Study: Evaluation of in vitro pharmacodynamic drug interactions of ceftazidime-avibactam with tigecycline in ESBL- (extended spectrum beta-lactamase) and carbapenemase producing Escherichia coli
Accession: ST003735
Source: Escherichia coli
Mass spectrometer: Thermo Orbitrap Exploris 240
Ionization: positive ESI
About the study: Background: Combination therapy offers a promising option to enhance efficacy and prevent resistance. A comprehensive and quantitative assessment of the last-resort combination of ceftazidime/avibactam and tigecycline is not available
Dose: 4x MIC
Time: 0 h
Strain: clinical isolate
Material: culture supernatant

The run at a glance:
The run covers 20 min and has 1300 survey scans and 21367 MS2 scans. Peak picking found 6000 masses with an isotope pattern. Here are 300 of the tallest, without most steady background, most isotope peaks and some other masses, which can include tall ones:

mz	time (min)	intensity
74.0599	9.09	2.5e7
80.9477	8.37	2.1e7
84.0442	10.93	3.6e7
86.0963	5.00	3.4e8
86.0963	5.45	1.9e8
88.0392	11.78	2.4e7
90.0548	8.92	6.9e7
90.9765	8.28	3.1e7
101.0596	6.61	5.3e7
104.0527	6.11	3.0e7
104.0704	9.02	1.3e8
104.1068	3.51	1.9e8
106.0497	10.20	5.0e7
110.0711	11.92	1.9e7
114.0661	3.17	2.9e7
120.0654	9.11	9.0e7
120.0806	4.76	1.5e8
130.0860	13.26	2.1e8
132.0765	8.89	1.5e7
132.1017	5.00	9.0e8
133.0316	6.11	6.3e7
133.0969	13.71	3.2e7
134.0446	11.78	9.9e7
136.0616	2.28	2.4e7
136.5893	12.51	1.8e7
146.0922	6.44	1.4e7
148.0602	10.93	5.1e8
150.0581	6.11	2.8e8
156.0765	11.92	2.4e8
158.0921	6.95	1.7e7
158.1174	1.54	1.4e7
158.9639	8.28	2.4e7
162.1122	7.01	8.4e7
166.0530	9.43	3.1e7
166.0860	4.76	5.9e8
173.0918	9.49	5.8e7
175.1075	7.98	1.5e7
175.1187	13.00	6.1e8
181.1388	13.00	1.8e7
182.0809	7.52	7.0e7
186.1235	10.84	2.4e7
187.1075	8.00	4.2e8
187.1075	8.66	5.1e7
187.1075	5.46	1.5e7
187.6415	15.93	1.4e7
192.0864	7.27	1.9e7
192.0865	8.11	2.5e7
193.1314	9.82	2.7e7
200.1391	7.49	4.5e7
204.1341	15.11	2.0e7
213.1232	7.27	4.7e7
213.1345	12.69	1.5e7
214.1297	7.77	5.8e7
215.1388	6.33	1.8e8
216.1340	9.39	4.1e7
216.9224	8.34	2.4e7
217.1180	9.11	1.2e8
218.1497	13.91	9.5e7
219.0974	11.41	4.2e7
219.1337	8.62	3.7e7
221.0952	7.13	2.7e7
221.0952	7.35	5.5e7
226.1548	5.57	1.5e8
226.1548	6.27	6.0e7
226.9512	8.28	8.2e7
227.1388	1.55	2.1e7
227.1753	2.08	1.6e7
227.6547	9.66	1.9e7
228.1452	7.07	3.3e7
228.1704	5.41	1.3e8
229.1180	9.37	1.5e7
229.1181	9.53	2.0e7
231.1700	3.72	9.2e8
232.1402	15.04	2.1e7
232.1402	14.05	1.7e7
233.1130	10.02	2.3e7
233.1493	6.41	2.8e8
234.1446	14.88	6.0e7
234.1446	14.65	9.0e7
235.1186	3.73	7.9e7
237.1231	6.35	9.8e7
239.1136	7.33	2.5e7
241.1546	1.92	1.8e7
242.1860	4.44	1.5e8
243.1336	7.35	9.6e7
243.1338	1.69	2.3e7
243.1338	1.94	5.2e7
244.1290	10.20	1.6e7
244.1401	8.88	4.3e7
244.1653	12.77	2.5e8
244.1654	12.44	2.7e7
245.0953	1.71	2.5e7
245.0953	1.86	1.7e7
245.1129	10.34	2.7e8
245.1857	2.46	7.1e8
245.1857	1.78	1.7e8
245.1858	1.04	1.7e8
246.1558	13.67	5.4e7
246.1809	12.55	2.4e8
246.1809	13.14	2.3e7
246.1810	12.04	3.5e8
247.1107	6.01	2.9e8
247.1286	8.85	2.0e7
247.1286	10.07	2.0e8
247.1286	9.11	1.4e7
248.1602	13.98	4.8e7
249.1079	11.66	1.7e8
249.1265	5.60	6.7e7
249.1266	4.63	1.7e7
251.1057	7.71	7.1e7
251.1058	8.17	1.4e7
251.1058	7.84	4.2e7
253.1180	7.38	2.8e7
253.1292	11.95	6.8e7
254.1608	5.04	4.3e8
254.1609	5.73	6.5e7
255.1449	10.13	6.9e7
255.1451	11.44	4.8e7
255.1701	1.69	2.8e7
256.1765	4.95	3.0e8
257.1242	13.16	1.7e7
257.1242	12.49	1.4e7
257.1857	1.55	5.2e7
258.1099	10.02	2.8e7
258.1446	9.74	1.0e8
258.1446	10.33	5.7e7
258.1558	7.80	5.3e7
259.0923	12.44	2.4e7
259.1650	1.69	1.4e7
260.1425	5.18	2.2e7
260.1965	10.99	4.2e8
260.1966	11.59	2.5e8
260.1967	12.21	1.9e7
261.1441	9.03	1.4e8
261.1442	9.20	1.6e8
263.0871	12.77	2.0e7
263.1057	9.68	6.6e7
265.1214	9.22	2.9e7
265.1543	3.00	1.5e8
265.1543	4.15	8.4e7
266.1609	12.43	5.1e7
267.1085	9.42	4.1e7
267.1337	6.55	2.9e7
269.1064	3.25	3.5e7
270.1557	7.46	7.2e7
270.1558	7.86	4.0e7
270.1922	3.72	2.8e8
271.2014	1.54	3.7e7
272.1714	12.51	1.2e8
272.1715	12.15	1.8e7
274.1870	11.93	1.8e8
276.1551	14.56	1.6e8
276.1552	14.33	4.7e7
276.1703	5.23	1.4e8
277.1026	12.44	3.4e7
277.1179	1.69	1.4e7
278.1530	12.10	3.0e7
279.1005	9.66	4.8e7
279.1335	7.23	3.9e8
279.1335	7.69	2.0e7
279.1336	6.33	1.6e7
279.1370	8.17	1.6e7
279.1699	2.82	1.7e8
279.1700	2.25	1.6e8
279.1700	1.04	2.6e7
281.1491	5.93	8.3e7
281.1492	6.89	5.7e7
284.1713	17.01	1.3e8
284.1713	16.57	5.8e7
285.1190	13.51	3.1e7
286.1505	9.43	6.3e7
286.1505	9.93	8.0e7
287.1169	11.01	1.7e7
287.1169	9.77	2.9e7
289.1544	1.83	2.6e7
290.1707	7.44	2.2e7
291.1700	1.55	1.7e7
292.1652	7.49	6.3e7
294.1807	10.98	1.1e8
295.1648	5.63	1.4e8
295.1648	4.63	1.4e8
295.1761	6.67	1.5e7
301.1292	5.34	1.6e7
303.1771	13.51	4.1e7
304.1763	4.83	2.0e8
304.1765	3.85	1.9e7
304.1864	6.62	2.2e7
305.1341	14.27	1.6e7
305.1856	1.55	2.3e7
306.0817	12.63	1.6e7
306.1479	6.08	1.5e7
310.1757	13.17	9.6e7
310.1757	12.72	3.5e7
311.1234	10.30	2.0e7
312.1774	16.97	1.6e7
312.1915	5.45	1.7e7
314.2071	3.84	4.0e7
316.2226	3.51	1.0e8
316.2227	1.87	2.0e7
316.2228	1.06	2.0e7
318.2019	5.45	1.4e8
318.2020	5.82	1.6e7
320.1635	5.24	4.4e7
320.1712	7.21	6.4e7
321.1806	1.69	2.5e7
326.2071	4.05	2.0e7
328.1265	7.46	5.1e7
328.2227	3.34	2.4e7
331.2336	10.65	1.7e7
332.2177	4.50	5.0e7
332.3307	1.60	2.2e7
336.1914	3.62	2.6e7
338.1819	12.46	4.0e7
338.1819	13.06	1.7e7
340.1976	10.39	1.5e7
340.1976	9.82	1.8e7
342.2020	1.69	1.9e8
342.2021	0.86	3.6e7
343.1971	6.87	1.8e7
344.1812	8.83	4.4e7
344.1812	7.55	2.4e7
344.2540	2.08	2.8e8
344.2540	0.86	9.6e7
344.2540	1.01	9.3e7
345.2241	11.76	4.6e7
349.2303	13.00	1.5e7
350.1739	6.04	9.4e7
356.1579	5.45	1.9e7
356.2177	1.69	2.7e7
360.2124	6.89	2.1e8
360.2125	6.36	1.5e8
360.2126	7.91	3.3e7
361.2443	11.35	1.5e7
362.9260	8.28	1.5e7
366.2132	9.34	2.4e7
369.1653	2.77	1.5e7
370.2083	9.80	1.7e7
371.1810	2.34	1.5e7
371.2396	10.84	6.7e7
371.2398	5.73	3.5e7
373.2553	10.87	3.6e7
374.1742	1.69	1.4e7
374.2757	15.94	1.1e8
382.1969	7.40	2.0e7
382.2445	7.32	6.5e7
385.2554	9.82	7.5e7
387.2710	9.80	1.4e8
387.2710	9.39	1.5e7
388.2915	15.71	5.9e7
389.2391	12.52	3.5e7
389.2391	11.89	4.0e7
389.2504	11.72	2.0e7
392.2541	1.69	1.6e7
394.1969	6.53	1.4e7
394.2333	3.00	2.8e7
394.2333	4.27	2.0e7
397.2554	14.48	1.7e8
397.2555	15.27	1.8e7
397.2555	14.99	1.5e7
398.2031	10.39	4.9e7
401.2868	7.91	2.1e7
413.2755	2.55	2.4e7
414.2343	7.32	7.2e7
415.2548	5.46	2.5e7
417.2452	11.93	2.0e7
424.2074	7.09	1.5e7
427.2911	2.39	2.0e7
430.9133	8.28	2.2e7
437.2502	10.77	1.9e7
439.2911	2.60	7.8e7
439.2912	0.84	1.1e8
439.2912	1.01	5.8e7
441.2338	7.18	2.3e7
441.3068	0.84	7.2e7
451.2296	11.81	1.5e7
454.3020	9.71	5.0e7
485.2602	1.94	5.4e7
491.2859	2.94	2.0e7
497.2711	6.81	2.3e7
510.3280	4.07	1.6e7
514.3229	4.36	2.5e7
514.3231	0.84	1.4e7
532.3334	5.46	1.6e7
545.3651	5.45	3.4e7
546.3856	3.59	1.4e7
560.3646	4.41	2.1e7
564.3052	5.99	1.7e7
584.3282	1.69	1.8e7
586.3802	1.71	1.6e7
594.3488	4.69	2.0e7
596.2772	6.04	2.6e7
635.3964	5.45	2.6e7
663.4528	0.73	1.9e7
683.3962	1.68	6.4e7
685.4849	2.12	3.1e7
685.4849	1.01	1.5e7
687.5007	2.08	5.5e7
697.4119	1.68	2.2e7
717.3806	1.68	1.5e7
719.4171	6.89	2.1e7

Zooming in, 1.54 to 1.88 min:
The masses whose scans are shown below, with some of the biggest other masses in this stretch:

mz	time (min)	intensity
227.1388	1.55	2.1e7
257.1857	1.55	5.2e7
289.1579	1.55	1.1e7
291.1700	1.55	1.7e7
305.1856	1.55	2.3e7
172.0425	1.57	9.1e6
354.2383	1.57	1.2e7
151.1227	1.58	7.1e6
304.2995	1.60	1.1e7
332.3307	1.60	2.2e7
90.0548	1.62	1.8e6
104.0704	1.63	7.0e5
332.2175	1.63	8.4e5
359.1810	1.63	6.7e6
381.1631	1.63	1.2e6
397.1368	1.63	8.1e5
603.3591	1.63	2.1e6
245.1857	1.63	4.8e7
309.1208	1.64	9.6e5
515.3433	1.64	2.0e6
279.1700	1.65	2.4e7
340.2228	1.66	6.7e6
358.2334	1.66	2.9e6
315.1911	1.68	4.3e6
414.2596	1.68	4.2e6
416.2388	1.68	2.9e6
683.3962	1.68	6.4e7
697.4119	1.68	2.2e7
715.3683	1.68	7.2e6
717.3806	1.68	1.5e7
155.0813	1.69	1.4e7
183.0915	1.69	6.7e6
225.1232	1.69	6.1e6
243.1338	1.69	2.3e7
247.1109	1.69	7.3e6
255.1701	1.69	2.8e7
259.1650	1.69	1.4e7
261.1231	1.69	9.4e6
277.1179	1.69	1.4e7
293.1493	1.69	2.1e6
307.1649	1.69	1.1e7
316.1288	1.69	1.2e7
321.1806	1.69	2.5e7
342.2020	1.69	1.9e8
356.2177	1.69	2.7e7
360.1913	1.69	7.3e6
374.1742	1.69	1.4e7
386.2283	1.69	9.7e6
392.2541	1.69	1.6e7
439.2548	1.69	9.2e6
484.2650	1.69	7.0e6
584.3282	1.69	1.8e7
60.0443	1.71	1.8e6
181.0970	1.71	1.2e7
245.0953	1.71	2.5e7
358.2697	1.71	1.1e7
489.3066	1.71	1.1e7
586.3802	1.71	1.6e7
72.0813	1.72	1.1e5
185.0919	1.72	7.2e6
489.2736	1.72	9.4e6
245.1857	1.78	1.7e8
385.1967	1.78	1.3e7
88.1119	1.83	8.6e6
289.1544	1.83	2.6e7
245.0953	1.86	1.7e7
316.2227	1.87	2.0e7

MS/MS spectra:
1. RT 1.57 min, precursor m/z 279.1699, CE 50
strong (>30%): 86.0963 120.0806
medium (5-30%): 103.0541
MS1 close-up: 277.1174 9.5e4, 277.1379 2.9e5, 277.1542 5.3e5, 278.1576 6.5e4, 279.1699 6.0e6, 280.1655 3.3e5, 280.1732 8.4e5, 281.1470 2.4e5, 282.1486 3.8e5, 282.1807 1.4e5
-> Tentatively H-Phe-Leu-OH, CC(C)CC(NC(=O)C(N)Cc1ccccc1)C(=O)O or a related isomer (C15H22N2O3, [M+H]+). Estimated probability 0.55. Class: Carboxylic acids and derivatives.
Peak formulas, by exact mass: 120.0806 C8H10N+ (C7H13NO3 lost); 103.0541 C8H7+ (C7H16N2O3 lost); 86.0963 C5H12N+ (C10H11NO3 lost)

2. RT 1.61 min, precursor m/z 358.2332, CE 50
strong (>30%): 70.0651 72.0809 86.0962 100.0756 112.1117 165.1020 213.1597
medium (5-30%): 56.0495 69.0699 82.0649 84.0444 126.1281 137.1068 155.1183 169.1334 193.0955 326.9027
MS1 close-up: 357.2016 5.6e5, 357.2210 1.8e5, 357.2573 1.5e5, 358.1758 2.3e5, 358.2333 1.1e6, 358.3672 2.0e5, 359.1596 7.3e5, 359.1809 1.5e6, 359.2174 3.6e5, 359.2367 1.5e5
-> C17H32N3O5+; most likely C17H31N3O5 as [M+H]+. No structure assigned. Estimated probability 0.75.
Peak formulas, by exact mass: 213.1597 C11H21N2O2+ (C6H11NO3 lost); 169.1334 C9H17N2O+ (C8H15NO4 lost); 165.1020 C9H13N2O+ (C8H19NO4 lost); 155.1183 C8H15N2O+; 137.1068 C8H13N2+; 126.1281 C8H16N+; 112.1117 C7H14N+; 100.0756 C5H10NO+; 86.0962 C5H12N+; 84.0444 C4H6NO+; 82.0649 C5H8N+; 72.0809 C4H10N+; 70.0651 C4H8N+; 69.0699 C5H9+; 56.0495 C3H6N+

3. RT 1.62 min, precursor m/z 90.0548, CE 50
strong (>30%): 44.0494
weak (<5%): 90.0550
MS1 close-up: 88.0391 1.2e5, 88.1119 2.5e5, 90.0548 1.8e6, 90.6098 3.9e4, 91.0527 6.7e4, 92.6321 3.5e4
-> Tentatively Alanine, CC(N)C(=O)O (C3H7NO2, [M+H]+). Estimated probability 0.51. Class: Carboxylic acids and derivatives.
Chance of each structure for C3H7NO2 [M+H]+: Alanine, CC(N)C(=O)O: 0.51; Sarcosine, CNCC(=O)O: 0.13; other: 0.36
Peak formulas, by exact mass: 90.0550 C3H8NO2+ precursor; 44.0494 C2H6N+ (CH2O2 lost)

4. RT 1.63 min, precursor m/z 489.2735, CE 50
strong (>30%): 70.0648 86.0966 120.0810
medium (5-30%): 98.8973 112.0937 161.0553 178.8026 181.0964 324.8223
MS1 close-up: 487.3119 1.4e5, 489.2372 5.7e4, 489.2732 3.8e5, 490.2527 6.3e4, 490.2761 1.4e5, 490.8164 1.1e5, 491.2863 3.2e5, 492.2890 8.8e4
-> Formula candidates: C30H37N2O4+, score 0.10. Small ions: 120.0810 C8H10N+, 86.0966 C5H12N+, 70.0648 C4H8N+. Commonly read as 120.0810 (phenylalanine immonium), 86.0966 (leucine or isoleucine immonium), 70.0648 (proline immonium), though other structures fit.

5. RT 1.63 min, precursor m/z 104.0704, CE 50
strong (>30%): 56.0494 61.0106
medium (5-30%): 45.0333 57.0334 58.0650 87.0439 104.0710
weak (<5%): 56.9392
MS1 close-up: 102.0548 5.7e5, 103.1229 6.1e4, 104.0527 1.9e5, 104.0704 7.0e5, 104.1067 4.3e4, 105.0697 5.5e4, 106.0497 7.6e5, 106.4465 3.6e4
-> C4H10NO2+; most likely C4H9NO2 as [M+H]+. No structure assigned. Estimated probability 0.86.
Chance of each structure for C4H9NO2 [M+H]+: (3-aminooxetan-3-yl)methanol, NC1(CO)COC1: 0.11; other: 0.89
Peak formulas, by exact mass: 104.0710 C4H10NO2+ precursor; 87.0439 C4H7O2+ (NH3 lost); 58.0650 C3H8N+ (CH2O2 lost); 57.0334 C3H5O+ (CH5NO lost); 56.0494 C3H6N+ (CH4O2 lost); 45.0333 C2H5O+ (C2H5NO lost)

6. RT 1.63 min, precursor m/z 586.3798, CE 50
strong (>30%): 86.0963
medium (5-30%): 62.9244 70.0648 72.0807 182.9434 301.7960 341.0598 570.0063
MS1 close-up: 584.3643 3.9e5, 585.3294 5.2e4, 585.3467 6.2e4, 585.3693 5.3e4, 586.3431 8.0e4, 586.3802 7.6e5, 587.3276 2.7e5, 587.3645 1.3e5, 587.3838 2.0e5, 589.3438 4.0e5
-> Best ion formula, uncertain: C28H52N5O8+. Estimated probability 0.63.
Peak formulas, by exact mass: 86.0963 C5H12N+; 72.0807 C4H10N+; 70.0648 C4H8N+

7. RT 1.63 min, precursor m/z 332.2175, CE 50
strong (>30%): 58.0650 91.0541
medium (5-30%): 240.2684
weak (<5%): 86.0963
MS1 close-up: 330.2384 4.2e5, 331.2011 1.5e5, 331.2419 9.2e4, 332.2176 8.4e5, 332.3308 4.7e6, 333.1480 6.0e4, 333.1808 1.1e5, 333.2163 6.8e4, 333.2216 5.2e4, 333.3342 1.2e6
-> C15H30N3O5+; most likely C15H29N3O5 as [M+H]+. No structure assigned. This scan alone may not settle the call. Estimated probability 0.92. The spectrum may be mixed.
Chance of each structure for C15H29N3O5 [M+H]+: Ile-Thr-Val, CCC(C)C(N)C(=O)NC(C(=O)NC(C(=O)O)C(C)C)C(C)O: 0.45; Leu-Thr-Val, CC(C)CC(N)C(=O)NC(C(=O)NC(C(=O)O)C(C)C)C(C)O: 0.07; other: 0.48
Peak formulas, by exact mass: 91.0541 C7H7+; 86.0963 C5H12N+; 58.0650 C3H8N+

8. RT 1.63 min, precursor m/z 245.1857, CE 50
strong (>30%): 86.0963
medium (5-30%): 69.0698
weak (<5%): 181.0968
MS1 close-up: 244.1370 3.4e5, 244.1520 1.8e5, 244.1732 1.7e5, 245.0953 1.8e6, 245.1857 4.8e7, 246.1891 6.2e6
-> Tentatively H-Leu-Ile-OH, CCC(C)C(NC(=O)C(N)CC(C)C)C(=O)O or a related isomer (C12H24N2O3, [M+H]+). Estimated probability 0.58. Class: Carboxylic acids and derivatives.
Peak formulas, by exact mass: 86.0963 C5H12N+ (C7H13NO3 lost); 69.0698 C5H9+ (C7H16N2O3 lost)

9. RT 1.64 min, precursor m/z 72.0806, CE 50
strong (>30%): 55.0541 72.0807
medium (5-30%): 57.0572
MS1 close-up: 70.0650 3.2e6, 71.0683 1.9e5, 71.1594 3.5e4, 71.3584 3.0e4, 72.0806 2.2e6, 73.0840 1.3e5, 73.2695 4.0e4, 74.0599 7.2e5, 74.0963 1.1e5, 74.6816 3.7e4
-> Appears at about the same time as scan 6, whose fragments include this mass, so it may be a piece broken off in the ion source. From this scan alone: Composition C4H10N+; not identified further. May be an in-source fragment. Estimated probability 1.00.
Peak formulas, by exact mass: 72.0807 C4H10N+ precursor; 55.0541 C4H7+ (NH3 lost)

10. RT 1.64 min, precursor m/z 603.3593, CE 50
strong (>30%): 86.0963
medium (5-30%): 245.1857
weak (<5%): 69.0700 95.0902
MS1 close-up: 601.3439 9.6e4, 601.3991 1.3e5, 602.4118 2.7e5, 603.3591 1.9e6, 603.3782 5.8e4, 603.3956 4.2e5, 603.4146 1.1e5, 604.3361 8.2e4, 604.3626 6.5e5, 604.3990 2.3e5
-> Formula candidates: C28H51N4O10+, score 0.63. The first would be C28H50N4O10 as [M+H]+. Under C28H51N4O10+: fragment formulas: 245.1857 C12H25N2O3+, 86.0963 C5H12N+, 69.0700 C5H9+.

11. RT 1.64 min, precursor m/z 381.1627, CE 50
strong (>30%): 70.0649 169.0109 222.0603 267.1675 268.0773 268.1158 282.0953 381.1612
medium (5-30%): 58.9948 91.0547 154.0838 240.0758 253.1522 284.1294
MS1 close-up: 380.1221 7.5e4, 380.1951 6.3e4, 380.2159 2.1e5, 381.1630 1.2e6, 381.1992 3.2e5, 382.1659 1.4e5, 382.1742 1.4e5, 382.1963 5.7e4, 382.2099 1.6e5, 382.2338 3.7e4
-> C16H26N2NaO7+; most likely C16H26N2O7 as [M+Na]+. No structure assigned. Estimated probability 0.98. Class: Carboxylic acids and derivatives.
Chance of each structure for C16H26N2O7 [M+Na]+: CC(C)CC(NC(=O)C(=O)CCC(=O)O)C(=O)NC(C(=O)O)C(C)C (in silico): 0.12; CCC(C)C(NC(=O)C(=O)CCC(=O)O)C(=O)NC(C(=O)O)C(C)C (in silico): 0.06; other: 0.82
Peak formulas, by exact mass: 381.1612 C16H26N2NaO7+ precursor; 282.0953 C11H17NNaO6+ (C5H9NO lost); 268.1158 C11H19NNaO5+ (C5H7NO2 lost); 267.1675 C12H24N2NaO3+ (C4H2O4 lost); 253.1522 C11H22N2NaO3+ (C5H4O4 lost); 222.0603 C7H12NO7+ (C9H14NNa lost); 169.0109 C5H6NaO5+; 154.0838 C6H13NNaO2+; 91.0547 C7H7+; 70.0649 C4H8N+

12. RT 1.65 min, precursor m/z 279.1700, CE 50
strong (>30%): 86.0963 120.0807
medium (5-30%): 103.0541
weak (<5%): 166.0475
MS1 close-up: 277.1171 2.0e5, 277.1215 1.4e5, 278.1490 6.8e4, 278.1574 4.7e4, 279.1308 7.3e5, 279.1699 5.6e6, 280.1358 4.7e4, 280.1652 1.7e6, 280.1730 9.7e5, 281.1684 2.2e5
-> Tentatively H-Phe-Leu-OH, CC(C)CC(NC(=O)C(N)Cc1ccccc1)C(=O)O or a related isomer (C15H22N2O3, [M+H]+). Estimated probability 0.54. Class: Carboxylic acids and derivatives.
Peak formulas, by exact mass: 120.0807 C8H10N+ (C7H13NO3 lost); 103.0541 C8H7+ (C7H16N2O3 lost); 86.0963 C5H12N+ (C10H11NO3 lost)

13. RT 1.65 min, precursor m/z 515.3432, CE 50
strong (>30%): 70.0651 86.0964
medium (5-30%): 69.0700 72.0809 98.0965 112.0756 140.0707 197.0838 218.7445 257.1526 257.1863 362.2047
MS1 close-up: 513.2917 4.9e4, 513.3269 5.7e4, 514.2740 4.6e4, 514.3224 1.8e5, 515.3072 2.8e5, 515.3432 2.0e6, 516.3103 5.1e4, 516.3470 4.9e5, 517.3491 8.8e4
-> Formula candidates: C25H47N4O7+, score 0.73. The first would be C25H46N4O7 as [M+H]+. Under C25H47N4O7+: peaks explained: 257.1863 C13H25N2O3+, 257.1526 C17H21O2+, 140.0707 C7H10NO2+, 112.0756 C6H10NO+, 98.0965 C6H12N+, 86.0964 C5H12N+, 72.0809 C4H10N+, 70.0651 C4H8N+, 69.0700 C5H9+.

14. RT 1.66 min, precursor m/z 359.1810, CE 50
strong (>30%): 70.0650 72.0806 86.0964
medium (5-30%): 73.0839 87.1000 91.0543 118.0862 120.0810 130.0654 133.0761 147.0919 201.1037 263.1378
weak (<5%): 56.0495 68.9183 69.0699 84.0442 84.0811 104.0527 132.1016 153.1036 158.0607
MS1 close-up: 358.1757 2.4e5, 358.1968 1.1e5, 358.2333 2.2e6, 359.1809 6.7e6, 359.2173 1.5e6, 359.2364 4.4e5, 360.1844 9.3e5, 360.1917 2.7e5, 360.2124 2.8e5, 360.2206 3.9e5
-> Appears at about the same time as scan 11, and together they fit one molecule, C16H26N2O7, as [M+Na]+ there and [M+H]+ here. So this ion is probably C16H27N2O7+.
Chance of each structure for C16H26N2O7 [M+H]+: CCC(C)C(NC(=O)C(=O)CCC(=O)O)C(=O)NC(C(=O)O)C(C)C (in silico): 0.19; other: 0.81
Peak formulas, by exact mass: 263.1378 C14H19N2O3+; 147.0919 C9H11N2+; 133.0761 C8H9N2+; 130.0654 C9H8N+; 120.0810 C8H10N+; 118.0862 C5H12NO2+; 91.0543 C7H7+; 86.0964 C5H12N+; 84.0811 C5H10N+; 72.0806 C4H10N+; 70.0650 C4H8N+; 69.0699 C5H9+; 56.0495 C3H6N+

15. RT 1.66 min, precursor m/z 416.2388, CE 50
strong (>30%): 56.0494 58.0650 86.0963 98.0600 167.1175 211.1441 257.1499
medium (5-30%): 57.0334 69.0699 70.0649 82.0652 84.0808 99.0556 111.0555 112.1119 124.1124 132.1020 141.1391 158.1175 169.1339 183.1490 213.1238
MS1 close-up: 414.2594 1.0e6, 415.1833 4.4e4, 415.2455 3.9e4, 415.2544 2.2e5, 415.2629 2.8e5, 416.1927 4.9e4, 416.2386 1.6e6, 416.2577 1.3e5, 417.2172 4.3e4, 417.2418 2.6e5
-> Best ion formula, uncertain: C19H34N3O7+. Estimated probability 0.55.
Peak formulas, by exact mass: 257.1499 C12H21N2O4+ (C7H13NO3 lost); 213.1238 C10H17N2O3+; 211.1441 C11H19N2O2+; 183.1490 C10H19N2O+; 169.1339 C9H17N2O+; 167.1175 C9H15N2O+; 158.1175 C8H16NO2+; 141.1391 C8H17N2+; 132.1020 C6H14NO2+; 124.1124 C8H14N+; 112.1119 C7H14N+; 111.0555 C5H7N2O+; 99.0556 C4H7N2O+; 98.0600 C5H8NO+; 86.0963 C5H12N+; 84.0808 C5H10N+; 82.0652 C5H8N+; 70.0649 C4H8N+; 69.0699 C5H9+; 58.0650 C3H8N+; 57.0334 C3H5O+; 56.0494 C3H6N+

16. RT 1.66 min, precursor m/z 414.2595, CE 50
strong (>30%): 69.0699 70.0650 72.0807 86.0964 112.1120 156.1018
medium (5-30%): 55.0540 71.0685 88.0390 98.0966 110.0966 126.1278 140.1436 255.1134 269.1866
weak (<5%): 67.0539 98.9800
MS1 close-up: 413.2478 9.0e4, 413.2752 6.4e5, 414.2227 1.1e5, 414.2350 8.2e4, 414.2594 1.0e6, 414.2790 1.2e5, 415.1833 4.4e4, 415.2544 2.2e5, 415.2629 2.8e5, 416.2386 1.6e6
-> Best ion formula, uncertain: C20H36N3O6+. Estimated probability 0.69.
Peak formulas, by exact mass: 269.1866 C14H25N2O3+ (C6H11NO3 lost); 156.1018 C8H14NO2+; 140.1436 C9H18N+; 126.1278 C8H16N+; 112.1120 C7H14N+; 110.0966 C7H12N+; 98.0966 C6H12N+; 88.0390 C3H6NO2+; 86.0964 C5H12N+; 72.0807 C4H10N+; 70.0650 C4H8N+; 69.0699 C5H9+; 67.0539 C5H7+; 55.0540 C4H7+

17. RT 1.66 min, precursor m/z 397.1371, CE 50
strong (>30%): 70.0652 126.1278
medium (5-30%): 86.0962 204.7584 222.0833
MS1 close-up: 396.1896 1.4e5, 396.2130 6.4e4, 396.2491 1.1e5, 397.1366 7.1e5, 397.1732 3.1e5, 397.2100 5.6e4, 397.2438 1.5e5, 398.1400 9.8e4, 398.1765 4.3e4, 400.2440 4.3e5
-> Elutes with scan 11, and the two masses fit one molecule, C16H26N2O7, as [M+Na]+ there and [M+K]+ here. So this ion is probably C16H26KN2O7+.
Peak formulas, by exact mass: 126.1278 C8H16N+; 86.0962 C5H12N+; 70.0652 C4H8N+

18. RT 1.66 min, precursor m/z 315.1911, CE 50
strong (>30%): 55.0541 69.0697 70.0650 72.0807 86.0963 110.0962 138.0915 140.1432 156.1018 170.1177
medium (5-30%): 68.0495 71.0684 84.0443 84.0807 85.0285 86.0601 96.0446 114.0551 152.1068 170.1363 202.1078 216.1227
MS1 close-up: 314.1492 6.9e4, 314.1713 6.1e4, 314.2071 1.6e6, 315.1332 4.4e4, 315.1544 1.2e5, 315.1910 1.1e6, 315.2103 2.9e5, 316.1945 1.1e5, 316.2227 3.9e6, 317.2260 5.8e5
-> Best ion formula, uncertain: C15H27N2O5+. Estimated probability 0.65.
Peak formulas, by exact mass: 216.1227 C10H18NO4+ (C5H9NO lost); 202.1078 C9H16NO4+ (C6H11NO lost); 170.1177 C9H16NO2+ (C6H11NO3 lost); 156.1018 C8H14NO2+ (C7H13NO3 lost); 152.1068 C9H14NO+ (C6H13NO4 lost); 140.1432 C9H18N+ (C6H9NO5 lost); 138.0915 C8H12NO+ (C7H15NO4 lost); 114.0551 C5H8NO2+; 110.0962 C7H12N+; 96.0446 C5H6NO+; 86.0963 C5H12N+; 86.0601 C4H8NO+; 85.0285 C4H5O2+; 84.0807 C5H10N+; 84.0443 C4H6NO+; 72.0807 C4H10N+; 70.0650 C4H8N+; 69.0697 C5H9+; 68.0495 C4H6N+; 55.0541 C4H7+

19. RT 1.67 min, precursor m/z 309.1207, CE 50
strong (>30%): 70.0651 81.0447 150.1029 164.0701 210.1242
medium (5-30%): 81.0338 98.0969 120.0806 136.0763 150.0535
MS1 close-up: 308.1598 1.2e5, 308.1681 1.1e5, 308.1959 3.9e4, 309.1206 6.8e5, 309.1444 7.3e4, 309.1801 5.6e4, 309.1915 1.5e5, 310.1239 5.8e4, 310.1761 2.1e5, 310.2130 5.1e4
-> C13H22KN2O4+; most likely C13H22N2O4 as [M+K]+. No structure assigned. Estimated probability 0.92. Class: Carboxylic acids and derivatives. Another ion of the same compound would help confirm this.
Peak formulas, by exact mass: 210.1242 C12H18O3+•; 164.0701 C9H10NO2+; 150.1029 C10H14O+•; 136.0763 C8H10NO+ (C5H12KNO3 lost); 120.0806 C8H10N+ (C5H12KNO4 lost); 98.0969 C6H12N+; 81.0447 C4H5N2+; 81.0338 C5H5O+; 70.0651 C4H8N+

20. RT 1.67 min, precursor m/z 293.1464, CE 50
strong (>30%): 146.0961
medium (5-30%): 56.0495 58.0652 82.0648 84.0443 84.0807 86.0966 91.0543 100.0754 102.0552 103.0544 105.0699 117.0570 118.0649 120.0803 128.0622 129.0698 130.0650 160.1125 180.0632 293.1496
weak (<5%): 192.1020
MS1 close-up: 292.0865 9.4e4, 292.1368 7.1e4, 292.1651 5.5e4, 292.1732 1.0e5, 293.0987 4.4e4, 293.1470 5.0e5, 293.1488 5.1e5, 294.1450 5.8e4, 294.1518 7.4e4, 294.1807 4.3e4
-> C13H22N2NaO4+; most likely C13H22N2O4 as [M+Na]+. No structure assigned. Estimated probability 0.92. Class: Carboxylic acids and derivatives. Another ion of the same compound would help confirm this.
Peak formulas, by exact mass: 293.1496 C13H22N2NaO4+ precursor; 192.1020 C11H14NO2+; 180.0632 C7H11NNaO3+ (C6H11NO lost); 160.1125 C11H14N+; 146.0961 C10H12N+; 130.0650 C9H8N+; 129.0698 C10H9+; 120.0803 C8H10N+ (C5H12NNaO4 lost); 118.0649 C8H8N+; 105.0699 C8H9+ (C5H13N2NaO4 lost); 103.0544 C8H7+; 102.0552 C4H8NO2+ (C9H14NNaO2 lost); 100.0754 C5H10NO+ (C8H12NNaO3 lost); 91.0543 C7H7+; 86.0966 C5H12N+; 84.0807 C5H10N+; 84.0443 C4H6NO+; 82.0648 C5H8N+; 58.0652 C3H8N+; 56.0495 C3H6N+

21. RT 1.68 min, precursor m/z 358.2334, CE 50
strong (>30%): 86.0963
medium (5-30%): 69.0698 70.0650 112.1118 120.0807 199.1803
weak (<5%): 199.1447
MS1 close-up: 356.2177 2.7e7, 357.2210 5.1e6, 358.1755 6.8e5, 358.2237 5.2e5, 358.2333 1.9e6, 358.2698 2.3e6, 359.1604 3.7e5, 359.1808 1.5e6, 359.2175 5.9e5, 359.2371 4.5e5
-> C17H32N3O5+; most likely C17H31N3O5 as [M+H]+. No structure assigned. Estimated probability 0.99.
Peak formulas, by exact mass: 199.1803 C11H23N2O+ (C6H9NO4 lost); 120.0807 C8H10N+; 112.1118 C7H14N+; 86.0963 C5H12N+; 70.0650 C4H8N+; 69.0698 C5H9+

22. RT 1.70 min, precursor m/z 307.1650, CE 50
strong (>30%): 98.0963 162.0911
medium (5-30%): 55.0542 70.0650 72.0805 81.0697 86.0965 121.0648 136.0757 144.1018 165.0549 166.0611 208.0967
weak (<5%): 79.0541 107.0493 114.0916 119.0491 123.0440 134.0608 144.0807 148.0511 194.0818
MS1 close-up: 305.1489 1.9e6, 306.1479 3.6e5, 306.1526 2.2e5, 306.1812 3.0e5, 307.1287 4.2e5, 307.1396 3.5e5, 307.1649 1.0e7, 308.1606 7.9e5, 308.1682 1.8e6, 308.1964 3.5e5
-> C16H23N2O4+; most likely C16H22N2O4 as [M+H]+. No structure assigned. Estimated probability 0.93. Class: Carboxylic acids and derivatives.
Peak formulas, by exact mass: 208.0967 C11H14NO3+ (C5H9NO lost); 165.0549 C9H9O3+ (C7H14N2O lost); 162.0911 C10H12NO+ (C6H11NO3 lost); 144.1018 C7H14NO2+ (C9H9NO2 lost); 136.0757 C8H10NO+ (C8H13NO3 lost); 121.0648 C8H9O+ (C8H14N2O3 lost); 119.0491 C8H7O+ (C8H16N2O3 lost); 114.0916 C6H12NO+ (C10H11NO3 lost); 107.0493 C7H7O+; 98.0963 C6H12N+; 86.0965 C5H12N+; 81.0697 C6H9+; 72.0805 C4H10N+; 70.0650 C4H8N+; 55.0542 C4H7+

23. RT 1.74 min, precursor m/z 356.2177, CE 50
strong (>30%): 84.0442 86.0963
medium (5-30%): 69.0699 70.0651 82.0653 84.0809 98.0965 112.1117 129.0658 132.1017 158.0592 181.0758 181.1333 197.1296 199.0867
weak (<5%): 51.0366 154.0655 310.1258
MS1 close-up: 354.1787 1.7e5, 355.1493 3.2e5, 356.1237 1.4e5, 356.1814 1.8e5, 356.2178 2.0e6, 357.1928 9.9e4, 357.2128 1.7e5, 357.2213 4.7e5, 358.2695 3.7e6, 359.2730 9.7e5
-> C17H30N3O5+; most likely C17H29N3O5 as [M+H]+. No structure assigned. Estimated probability 0.83.
Peak formulas, by exact mass: 181.1333 C10H17N2O+ (C7H13NO4 lost); 181.0758 C12H9N2+; 158.0592 C10H8NO+; 154.0655 C11H8N+; 132.1017 C6H14NO2+; 129.0658 C5H9N2O2+; 112.1117 C7H14N+; 98.0965 C6H12N+; 86.0963 C5H12N+; 84.0809 C5H10N+; 84.0442 C4H6NO+; 82.0653 C5H8N+; 70.0651 C4H8N+; 69.0699 C5H9+

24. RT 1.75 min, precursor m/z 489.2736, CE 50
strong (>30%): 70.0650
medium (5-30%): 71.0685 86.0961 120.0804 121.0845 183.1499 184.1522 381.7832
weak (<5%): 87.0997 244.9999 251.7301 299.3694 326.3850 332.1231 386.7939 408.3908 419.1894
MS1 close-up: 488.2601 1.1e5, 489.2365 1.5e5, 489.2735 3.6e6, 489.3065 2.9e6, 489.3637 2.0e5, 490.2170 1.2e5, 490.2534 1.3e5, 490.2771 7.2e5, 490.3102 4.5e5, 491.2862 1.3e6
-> Small ions: 120.0804 C8H10N+, 86.0961 C5H12N+, 70.0650 C4H8N+. Commonly read as 120.0804 (phenylalanine immonium), 86.0961 (leucine or isoleucine immonium), 70.0650 (proline immonium), though other structures fit.

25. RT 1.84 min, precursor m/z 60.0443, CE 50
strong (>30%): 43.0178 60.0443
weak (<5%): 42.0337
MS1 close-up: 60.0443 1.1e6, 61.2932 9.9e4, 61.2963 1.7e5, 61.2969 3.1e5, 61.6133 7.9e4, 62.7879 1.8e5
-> Composition C2H6NO+; not identified further. Estimated probability 1.00. Class: Carboximidic acids and derivatives.
Peak formulas, by exact mass: 60.0443 C2H6NO+ precursor; 43.0178 C2H3O+ (NH3 lost); 42.0337 C2H4N+ (H2O lost)

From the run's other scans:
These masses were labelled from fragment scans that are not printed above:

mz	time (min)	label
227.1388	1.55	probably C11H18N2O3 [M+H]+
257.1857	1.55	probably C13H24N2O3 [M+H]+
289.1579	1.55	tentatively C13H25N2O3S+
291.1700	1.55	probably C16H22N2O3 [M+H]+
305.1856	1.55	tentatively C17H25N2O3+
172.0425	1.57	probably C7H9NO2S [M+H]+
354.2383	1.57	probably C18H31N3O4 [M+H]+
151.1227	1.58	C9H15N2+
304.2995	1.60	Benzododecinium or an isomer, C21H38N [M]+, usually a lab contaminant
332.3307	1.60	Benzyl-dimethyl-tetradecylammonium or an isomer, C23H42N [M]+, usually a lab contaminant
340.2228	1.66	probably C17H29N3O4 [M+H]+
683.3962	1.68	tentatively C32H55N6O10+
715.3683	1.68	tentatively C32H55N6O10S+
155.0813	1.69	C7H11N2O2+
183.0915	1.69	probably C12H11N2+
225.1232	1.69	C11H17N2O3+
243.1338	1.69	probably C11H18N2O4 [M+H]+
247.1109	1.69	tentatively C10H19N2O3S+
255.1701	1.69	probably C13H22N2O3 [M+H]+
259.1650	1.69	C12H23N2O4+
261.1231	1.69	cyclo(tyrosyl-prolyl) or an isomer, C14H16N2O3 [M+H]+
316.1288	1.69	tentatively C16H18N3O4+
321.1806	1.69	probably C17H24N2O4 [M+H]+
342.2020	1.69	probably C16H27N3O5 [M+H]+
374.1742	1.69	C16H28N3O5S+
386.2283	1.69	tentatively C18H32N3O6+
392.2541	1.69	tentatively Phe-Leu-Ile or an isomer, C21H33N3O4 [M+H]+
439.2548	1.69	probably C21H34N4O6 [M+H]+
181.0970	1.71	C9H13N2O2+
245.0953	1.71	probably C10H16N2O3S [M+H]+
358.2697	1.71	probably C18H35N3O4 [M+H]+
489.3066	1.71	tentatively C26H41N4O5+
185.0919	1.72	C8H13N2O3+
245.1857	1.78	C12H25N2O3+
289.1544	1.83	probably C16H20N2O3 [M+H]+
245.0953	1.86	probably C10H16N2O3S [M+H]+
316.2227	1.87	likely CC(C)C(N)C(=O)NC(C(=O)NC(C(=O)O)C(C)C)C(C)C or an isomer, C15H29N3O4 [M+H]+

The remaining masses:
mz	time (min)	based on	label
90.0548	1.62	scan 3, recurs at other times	tentatively Alanine, C3H7NO2 [M+H]+ (perhaps background, or a peak's tail)
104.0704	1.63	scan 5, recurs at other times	probably C4H9NO2 [M+H]+ (perhaps background, or a peak's tail)
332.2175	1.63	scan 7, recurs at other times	probably C15H29N3O5 [M+H]+ (the spectrum may be mixed) (perhaps background, or a peak's tail)
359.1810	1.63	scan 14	probably C16H26N2O7 [M+H]+
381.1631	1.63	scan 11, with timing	probably [M+Na]+ of the molecule that gives 359.1810 (C16H26N2O7)
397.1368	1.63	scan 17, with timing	probably [M+K]+ of the molecule that gives 359.1810 (C16H26N2O7)
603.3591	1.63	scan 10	no label
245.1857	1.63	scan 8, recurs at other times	tentatively H-Leu-Ile-OH or an isomer, C12H24N2O3 [M+H]+ (perhaps background, or a peak's tail)
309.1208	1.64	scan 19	probably C13H22N2O4 [M+K]+
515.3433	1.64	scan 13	no label
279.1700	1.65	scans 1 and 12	tentatively H-Phe-Leu-OH or an isomer, C15H22N2O3 [M+H]+
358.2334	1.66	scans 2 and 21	probably C17H31N3O5 [M+H]+
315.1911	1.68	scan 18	tentatively C15H27N2O5+
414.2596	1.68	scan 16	tentatively C20H36N3O6+
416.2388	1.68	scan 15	tentatively C19H34N3O7+
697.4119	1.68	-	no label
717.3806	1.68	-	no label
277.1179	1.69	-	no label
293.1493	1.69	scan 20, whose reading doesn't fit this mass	no label
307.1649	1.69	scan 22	probably C16H22N2O4 [M+H]+
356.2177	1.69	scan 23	probably C17H29N3O5 [M+H]+
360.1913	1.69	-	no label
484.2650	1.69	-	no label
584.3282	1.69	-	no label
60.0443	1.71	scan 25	C2H6NO+
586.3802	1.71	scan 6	tentatively C28H52N5O8+
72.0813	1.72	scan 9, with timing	C4H10N+, probably an in-source fragment of the molecule that gives 586.3802 (tentatively C28H52N5O8+)
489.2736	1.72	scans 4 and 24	no label
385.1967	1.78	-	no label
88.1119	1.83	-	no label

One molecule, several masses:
- At 1.63 min, 3 masses probably come from one molecule, C16H26N2O7: 359.1810 [M+H]+, 381.1631 [M+Na]+ and 397.1368 [M+K]+.